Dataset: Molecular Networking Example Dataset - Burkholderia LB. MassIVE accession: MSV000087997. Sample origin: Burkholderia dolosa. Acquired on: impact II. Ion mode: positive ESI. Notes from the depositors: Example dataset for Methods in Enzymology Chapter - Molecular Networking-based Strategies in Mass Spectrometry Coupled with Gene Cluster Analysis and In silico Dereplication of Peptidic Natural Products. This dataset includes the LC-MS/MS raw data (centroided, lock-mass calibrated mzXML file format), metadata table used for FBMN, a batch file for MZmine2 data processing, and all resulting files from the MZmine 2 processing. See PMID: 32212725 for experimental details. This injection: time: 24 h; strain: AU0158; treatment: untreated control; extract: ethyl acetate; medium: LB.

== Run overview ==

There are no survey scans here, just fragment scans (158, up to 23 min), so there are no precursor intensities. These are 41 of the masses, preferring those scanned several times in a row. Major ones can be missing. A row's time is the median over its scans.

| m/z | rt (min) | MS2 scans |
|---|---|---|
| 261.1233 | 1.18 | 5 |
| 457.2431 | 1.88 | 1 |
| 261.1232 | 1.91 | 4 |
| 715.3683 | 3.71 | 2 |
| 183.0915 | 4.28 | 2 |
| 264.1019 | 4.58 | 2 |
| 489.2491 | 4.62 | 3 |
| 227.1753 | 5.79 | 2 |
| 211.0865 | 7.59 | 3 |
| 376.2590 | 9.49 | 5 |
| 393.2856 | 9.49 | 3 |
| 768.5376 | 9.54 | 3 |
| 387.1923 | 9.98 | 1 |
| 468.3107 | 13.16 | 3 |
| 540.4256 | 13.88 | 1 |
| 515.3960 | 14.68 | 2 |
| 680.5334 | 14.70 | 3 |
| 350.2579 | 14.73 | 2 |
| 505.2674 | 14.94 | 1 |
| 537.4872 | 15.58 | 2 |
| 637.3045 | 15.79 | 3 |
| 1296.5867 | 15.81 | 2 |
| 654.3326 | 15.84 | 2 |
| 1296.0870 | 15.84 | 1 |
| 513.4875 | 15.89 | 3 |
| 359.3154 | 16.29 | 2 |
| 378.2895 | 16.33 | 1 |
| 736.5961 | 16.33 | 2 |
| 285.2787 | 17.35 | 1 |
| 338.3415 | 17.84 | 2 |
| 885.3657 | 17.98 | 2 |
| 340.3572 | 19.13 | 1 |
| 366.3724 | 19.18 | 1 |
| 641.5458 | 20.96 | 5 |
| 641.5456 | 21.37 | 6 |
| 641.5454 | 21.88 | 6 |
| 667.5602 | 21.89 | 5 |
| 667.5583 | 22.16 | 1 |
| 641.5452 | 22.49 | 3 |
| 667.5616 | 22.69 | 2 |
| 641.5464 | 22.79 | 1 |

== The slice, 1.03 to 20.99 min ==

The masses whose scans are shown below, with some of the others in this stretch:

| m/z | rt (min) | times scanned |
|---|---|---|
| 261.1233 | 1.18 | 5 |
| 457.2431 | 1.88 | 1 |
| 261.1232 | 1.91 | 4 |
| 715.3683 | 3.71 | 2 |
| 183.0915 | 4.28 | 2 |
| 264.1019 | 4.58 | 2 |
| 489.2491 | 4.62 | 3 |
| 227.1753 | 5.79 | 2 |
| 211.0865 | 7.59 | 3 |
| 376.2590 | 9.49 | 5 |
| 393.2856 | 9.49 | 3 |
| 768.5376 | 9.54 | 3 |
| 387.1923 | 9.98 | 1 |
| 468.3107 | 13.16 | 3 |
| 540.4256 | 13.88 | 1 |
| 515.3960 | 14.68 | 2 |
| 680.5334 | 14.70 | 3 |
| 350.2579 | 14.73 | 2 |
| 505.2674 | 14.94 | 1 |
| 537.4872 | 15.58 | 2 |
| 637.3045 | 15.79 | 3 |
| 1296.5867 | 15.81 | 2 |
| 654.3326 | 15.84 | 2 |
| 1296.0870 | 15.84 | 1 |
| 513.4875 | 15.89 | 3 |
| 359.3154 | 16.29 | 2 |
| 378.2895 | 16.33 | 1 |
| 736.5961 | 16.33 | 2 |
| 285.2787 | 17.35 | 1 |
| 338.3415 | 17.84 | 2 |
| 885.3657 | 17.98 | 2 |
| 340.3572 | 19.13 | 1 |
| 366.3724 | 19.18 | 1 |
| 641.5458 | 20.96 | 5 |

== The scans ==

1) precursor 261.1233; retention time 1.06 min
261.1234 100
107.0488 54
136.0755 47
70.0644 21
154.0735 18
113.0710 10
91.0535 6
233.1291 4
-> Level 3: C14H16N2O3 | [M+H]+ | cyclo(tyrosyl-prolyl) or isomer | O=C1C(Cc2ccc(O)cc2)N=C(O)C2CCCN12. (Organic acids and derivatives > Carboxylic acids and derivatives).
Assigned peaks: 70.0644 = C4H8N+ | 91.0535 = C7H7+ | 107.0488 = C7H7O+ | 113.0710 = C5H9N2O+ | 136.0755 = C8H10NO+ | 233.1291 = C13H17N2O2+ (CO lost) | 261.1234 = precursor

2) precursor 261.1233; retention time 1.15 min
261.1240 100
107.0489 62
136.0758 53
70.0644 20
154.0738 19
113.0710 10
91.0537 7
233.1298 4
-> Level 3: C14H16N2O3 | [M+H]+ | cyclo(tyrosyl-prolyl) or isomer | O=C1C(Cc2ccc(O)cc2)N=C(O)C2CCCN12. Belongs to Organic acids and derivatives / Carboxylic acids and derivatives.
Assigned peaks: 70.0644 = C4H8N+ | 91.0537 = C7H7+ | 107.0489 = C7H7O+ | 113.0710 = C5H9N2O+ | 136.0758 = C8H10NO+ | 233.1298 = C13H17N2O2+ (CO lost) | 261.1240 = precursor

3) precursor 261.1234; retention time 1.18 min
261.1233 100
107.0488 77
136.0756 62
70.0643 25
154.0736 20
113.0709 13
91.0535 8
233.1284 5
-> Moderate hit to cyclo(tyrosyl-prolyl), O=C1C(Cc2ccc(O)cc2)N=C(O)C2CCCN12; C14H16N2O3 as [M+H]+. The formula is firmer than the structure. Class: Organic acids and derivatives / Carboxylic acids and derivatives.
Assigned peaks: 70.0643 = C4H8N+ | 91.0535 = C7H7+ | 107.0488 = C7H7O+ | 113.0709 = C5H9N2O+ | 136.0756 = C8H10NO+ | 233.1284 = C13H17N2O2+ (CO lost) | 261.1233 = precursor

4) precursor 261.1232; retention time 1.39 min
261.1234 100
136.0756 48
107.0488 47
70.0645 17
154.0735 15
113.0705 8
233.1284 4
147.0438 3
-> Putatively cyclo(tyrosyl-prolyl) (C14H16N2O3, [M+H]+): O=C1C(Cc2ccc(O)cc2)N=C(O)C2CCCN12. Belongs to Carboxylic acids and derivatives.
Assigned peaks: 70.0645 = C4H8N+ pyrrolinium (proline/pyrrolidine immonium) | 107.0488 = C7H7O+ hydroxybenzyl | 113.0705 = C5H9N2O+ | 136.0756 = C8H10NO+ tyrosine immonium | 147.0438 = C9H7O2+ | 233.1284 = C13H17N2O2+ (CO lost) | 261.1234 = precursor

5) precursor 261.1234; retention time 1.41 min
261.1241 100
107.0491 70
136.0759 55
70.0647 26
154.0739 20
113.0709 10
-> Tentative: cyclo(tyrosyl-prolyl) (C14H16N2O3, [M+H]+), O=C1C(Cc2ccc(O)cc2)N=C(O)C2CCCN12, or a close isomer. Class: Organic acids and derivatives / Carboxylic acids and derivatives.
Assigned peaks: 70.0647 = C4H8N+ | 107.0491 = C7H7O+ | 113.0709 = C5H9N2O+ | 136.0759 = C8H10NO+ | 261.1241 = precursor

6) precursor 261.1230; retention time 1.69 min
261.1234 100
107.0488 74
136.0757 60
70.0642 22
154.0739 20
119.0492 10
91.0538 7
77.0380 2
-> Level 3: C14H16N2O3 | [M+H]+ | cyclo(tyrosyl-prolyl) or isomer | c1(CC2N=C(O)C3CCCN3C2=O)ccc(O)cc1. Class: Organic acids and derivatives > Carboxylic acids and derivatives.
Assigned peaks: 70.0642 = C4H8N+ | 91.0538 = C7H7+ | 107.0488 = C7H7O+ | 119.0492 = C8H7O+ | 136.0757 = C8H10NO+ | 261.1234 = precursor

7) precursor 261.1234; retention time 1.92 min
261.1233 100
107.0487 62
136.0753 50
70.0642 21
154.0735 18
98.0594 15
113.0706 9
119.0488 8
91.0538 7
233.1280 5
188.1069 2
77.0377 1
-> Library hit: cyclo(tyrosyl-prolyl); C14H16N2O3; [M+H]+; O=C1C(Cc2ccc(O)cc2)N=C(O)C2CCCN12. Compound class: Organic acids and derivatives > Carboxylic acids and derivatives.
Assigned peaks: 70.0642 = C4H8N+ pyrrolinium (proline/pyrrolidine immonium) | 91.0538 = C7H7+ benzyl/tropylium | 98.0594 = C5H8NO+ | 107.0487 = C7H7O+ hydroxybenzyl | 113.0706 = C5H9N2O+ | 119.0488 = C8H7O+ | 136.0753 = C8H10NO+ tyrosine immonium | 188.1069 = C12H14NO+ (C2H3NO2 lost) | 233.1280 = C13H17N2O2+ (CO lost) | 261.1233 = precursor

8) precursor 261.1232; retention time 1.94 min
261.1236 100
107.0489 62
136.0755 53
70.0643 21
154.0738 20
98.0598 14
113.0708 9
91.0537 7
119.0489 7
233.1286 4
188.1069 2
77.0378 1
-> C14H16N2O3, seen as [M+H]+. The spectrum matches cyclo(tyrosyl-prolyl), O=C1C(Cc2ccc(O)cc2)N=C(O)C2CCCN12 (MSI level 2). (Carboxylic acids and derivatives).
Assigned peaks: 70.0643 = C4H8N+ pyrrolinium (proline/pyrrolidine immonium) | 91.0537 = C7H7+ benzyl/tropylium | 98.0598 = C5H8NO+ | 107.0489 = C7H7O+ hydroxybenzyl | 113.0708 = C5H9N2O+ | 119.0489 = C8H7O+ | 136.0755 = C8H10NO+ tyrosine immonium | 188.1069 = C12H14NO+ (C2H3NO2 lost) | 233.1286 = C13H17N2O2+ (CO lost) | 261.1236 = precursor

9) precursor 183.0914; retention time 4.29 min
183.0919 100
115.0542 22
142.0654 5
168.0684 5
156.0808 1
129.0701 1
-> C12H10N2, seen as [M+H]+; assigned to Harman, Cc1nccc2c1[nH]c1ccccc12. Estimated probability 0.92. Class: Harmala alkaloids.
Assigned peaks: 115.0542 = C9H7+ (C3H4N2 lost) | 142.0654 = C10H8N+ (C2H3N lost) | 156.0808 = C11H10N+ (HCN lost) | 183.0919 = precursor
Structure candidates for C12H10N2 [M+H]+, most likely first: Harman, Cc1nccc2c1[nH]c1ccccc12, p=0.92 | something else, p=0.08

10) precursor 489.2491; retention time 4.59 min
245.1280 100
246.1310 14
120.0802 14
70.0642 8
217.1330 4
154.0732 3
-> Ion formula C28H33N4O4+; adduct and structure open. Estimated probability 1.00. Class: Carboxylic acids and derivatives.
Assigned peaks: 70.0642 = C4H8N+ | 120.0802 = C8H10N+ | 245.1280 = C14H17N2O2+

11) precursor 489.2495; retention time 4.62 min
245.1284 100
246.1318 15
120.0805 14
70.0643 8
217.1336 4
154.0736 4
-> Ion formula C28H33N4O4+; adduct and structure open. Estimated probability 1.00. Class: Carboxylic acids and derivatives.
Assigned peaks: 70.0643 = C4H8N+ | 120.0805 = C8H10N+ | 217.1336 = C13H17N2O+ | 245.1284 = C14H17N2O2+

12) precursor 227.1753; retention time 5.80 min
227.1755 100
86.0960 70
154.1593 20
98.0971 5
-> Likely formula C12H22N2O2 ([M+H]+, ion C12H23N2O2+). Estimated probability 0.99. Class: Carboxylic acids and derivatives.
Assigned peaks: 86.0960 = C5H12N+ | 98.0971 = C6H12N+ | 154.1593 = C10H20N+ (C2H3NO2 lost) | 227.1755 = precursor
Structure candidates for C12H22N2O2 [M+H]+, most likely first: Cyclo(L-leucyl-leucyl), CC(C)CC1NC(=O)C(CC(C)C)NC1=O, p=0.39 | Cyclo-(Leu-Ile), CCC(C)C1N=C(O)C(CC(C)C)N=C1O, p=0.06 | something else, p=0.55

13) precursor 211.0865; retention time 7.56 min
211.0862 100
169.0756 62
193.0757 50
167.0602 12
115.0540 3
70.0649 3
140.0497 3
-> C13H10N2O, seen as [M+H]+; assigned to 1-acetyl beta carboline, CC(=O)c1nccc2c1[nH]c1ccccc12. Estimated probability 0.92. Class: Harmala alkaloids.
Assigned peaks: 115.0540 = C9H7+ (C4H4N2O lost) | 140.0497 = C10H6N+ (C3H5NO lost) | 167.0602 = C11H7N2+ (C2H4O lost) | 169.0756 = C11H9N2+ (C2H2O lost) | 193.0757 = C13H9N2+ (H2O lost) | 211.0862 = precursor
Structure candidates for C13H10N2O [M+H]+, most likely first: 1-acetyl beta carboline, CC(=O)c1nccc2c1[nH]c1ccccc12, p=0.92 | something else, p=0.08

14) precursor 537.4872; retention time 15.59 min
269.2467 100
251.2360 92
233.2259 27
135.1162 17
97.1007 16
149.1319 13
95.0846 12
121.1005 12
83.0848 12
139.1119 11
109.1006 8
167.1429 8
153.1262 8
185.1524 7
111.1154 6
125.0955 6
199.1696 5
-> Ion formula C34H65O4+; adduct and structure open. Estimated probability 1.00. Class: Fatty Acyls.
Assigned peaks: 83.0848 = C6H11+ | 95.0846 = C7H11+ | 97.1007 = C7H13+ | 109.1006 = C8H13+ | 111.1154 = C8H15+ | 121.1005 = C9H13+ | 125.0955 = C8H13O+ | 135.1162 = C10H15+ | 139.1119 = C9H15O+ | 149.1319 = C11H17+ | 153.1262 = C10H17O+ | 167.1429 = C11H19O+ | 185.1524 = C11H21O2+ | 199.1696 = C12H23O2+ | 233.2259 = C17H29+ | 251.2360 = C17H31O+ | 269.2467 = C17H33O2+

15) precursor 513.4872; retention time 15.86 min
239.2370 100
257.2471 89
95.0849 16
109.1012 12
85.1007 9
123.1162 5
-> Ion formula C32H65O4+; adduct and structure open. Estimated probability 1.00.
Assigned peaks: 85.1007 = C6H13+ | 95.0849 = C7H11+ | 109.1012 = C8H13+ | 123.1162 = C9H15+ | 239.2370 = C16H31O+ | 257.2471 = C16H33O2+

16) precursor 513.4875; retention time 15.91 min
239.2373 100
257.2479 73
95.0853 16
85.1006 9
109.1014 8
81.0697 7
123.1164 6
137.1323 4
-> Ion formula C32H65O4+; adduct and structure open. Estimated probability 1.00. Class: Fatty Acyls.
Assigned peaks: 81.0697 = C6H9+ | 85.1006 = C6H13+ | 95.0853 = C7H11+ | 109.1014 = C8H13+ | 123.1164 = C9H15+ | 137.1323 = C10H17+ | 239.2373 = C16H31O+ | 257.2479 = C16H33O2+

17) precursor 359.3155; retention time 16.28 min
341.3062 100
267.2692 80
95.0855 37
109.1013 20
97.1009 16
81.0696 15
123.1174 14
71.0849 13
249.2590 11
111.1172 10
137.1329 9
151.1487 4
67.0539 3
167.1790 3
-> [M+H]+ of C21H42O4. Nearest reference: MG 18:0; the fit is partial. Belongs to monoacylglycerol.
Assigned peaks: 67.0539 = C5H7+ | 71.0849 = C5H11+ | 81.0696 = C6H9+ | 95.0855 = C7H11+ | 97.1009 = C7H13+ | 109.1013 = C8H13+ | 111.1172 = C8H15+ | 123.1174 = C9H15+ | 137.1329 = C10H17+ | 151.1487 = C11H19+ | 249.2590 = C18H33+ | 267.2692 = C18H35O+ (C3H8O3 lost) | 341.3062 = C21H41O3+ (H2O lost)

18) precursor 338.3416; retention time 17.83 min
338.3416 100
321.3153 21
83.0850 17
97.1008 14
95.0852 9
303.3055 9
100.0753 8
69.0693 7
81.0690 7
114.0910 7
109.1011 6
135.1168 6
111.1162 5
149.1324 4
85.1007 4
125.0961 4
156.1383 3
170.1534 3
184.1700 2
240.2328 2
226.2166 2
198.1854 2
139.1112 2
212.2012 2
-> Tentative: FA 22:1 amide (C22H43NO, [M+H]+). Double-bond position and branching are not determined. Belongs to fatty acid amide.
Assigned peaks: 69.0693 = C5H9+ | 81.0690 = C6H9+ | 83.0850 = C6H11+ | 85.1007 = C6H13+ | 95.0852 = C7H11+ | 97.1008 = C7H13+ | 100.0753 = C5H10NO+ | 109.1011 = C8H13+ | 111.1162 = C8H15+ | 114.0910 = C6H12NO+ | 125.0961 = C8H13O+ | 135.1168 = C10H15+ | 139.1112 = C9H15O+ | 149.1324 = C11H17+ | 156.1383 = C9H18NO+ | 170.1534 = C10H20NO+ | 184.1700 = C11H22NO+ | 198.1854 = C12H24NO+ | 212.2012 = C13H26NO+ | 226.2166 = C14H28NO+ | 240.2328 = C15H30NO+ (C7H14 lost) | 303.3055 = C22H39+ (H2O + NH3 lost) | 321.3153 = C22H41O+ (NH3 lost) | 338.3416 = precursor

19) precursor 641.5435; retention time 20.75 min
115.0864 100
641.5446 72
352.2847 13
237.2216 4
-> Ion formula C37H73N2O6+; adduct and structure open. This ion alone may not settle the call. Estimated probability 0.95.
Assigned peaks: 115.0864 = C5H11N2O+ | 352.2847 = C21H38NO3+ | 641.5446 = precursor

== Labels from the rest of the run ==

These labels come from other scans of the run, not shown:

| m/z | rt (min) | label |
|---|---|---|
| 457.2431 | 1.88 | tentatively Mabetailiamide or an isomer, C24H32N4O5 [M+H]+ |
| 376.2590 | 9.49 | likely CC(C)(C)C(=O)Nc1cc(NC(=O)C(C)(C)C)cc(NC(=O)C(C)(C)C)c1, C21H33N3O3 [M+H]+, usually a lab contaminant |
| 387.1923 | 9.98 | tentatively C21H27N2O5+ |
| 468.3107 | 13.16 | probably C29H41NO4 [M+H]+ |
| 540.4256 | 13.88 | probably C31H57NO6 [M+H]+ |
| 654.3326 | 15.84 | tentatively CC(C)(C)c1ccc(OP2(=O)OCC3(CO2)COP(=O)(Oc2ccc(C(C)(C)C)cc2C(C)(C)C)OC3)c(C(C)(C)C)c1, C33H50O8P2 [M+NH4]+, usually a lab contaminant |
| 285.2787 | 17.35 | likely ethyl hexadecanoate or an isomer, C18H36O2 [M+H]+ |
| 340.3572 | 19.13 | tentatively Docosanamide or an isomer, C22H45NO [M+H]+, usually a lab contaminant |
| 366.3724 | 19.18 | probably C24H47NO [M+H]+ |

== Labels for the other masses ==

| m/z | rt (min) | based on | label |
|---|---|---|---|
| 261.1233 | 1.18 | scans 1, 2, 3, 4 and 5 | putatively cyclo(tyrosyl-prolyl), C14H16N2O3 [M+H]+ |
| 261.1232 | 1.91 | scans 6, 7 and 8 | putatively cyclo(tyrosyl-prolyl), C14H16N2O3 [M+H]+ |
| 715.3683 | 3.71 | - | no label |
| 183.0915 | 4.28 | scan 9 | Harman, C12H10N2 [M+H]+ |
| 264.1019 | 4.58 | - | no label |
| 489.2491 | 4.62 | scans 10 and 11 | C28H33N4O4+ |
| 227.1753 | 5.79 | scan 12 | probably C12H22N2O2 [M+H]+ |
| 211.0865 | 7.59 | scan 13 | 1-acetyl beta carboline, C13H10N2O [M+H]+ |
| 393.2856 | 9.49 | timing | probably [M+NH4]+ of the molecule that gives 376.2590 (C21H33N3O3), usually a lab contaminant |
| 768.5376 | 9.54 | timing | probably [2M+NH4]+ of the molecule that gives 376.2590 (C21H33N3O3), usually a lab contaminant |
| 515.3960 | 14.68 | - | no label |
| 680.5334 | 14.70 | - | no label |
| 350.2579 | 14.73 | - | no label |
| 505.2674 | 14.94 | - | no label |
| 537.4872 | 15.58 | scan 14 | C34H65O4+ |
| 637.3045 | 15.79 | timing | probably [M+H]+ of the molecule that gives 654.3326 (C33H50O8P2), usually a lab contaminant |
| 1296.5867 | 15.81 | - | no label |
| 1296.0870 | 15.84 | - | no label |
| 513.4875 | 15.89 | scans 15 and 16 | C32H65O4+ |
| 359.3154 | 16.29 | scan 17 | tentatively MG 18:0 or an isomer, C21H42O4 [M+H]+ |
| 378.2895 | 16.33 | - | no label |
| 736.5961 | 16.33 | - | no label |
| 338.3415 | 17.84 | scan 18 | tentatively FA 22:1 amide or an isomer, C22H43NO [M+H]+, usually a lab contaminant |
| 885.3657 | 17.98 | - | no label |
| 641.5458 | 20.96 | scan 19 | probably C37H73N2O6+ |

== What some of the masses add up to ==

- At 9.49 min, 3 masses probably come from one molecule, likely CC(C)(C)C(=O)Nc1cc(NC(=O)C(C)(C)C)cc(NC(=O)C(C)(C)C)c1 (C21H33N3O3), usually a lab contaminant: 376.2590 [M+H]+, 393.2856 [M+NH4]+ and 768.5376 [2M+NH4]+.
- At 15.84 min, 2 masses probably come from one molecule, tentatively CC(C)(C)c1ccc(OP2(=O)OCC3(CO2)COP(=O)(Oc2ccc(C(C)(C)C)cc2C(C)(C)C)OC3)c(C(C)(C)C)c1 (C33H50O8P2), usually a lab contaminant: 654.3326 [M+NH4]+ and 637.3045 [M+H]+.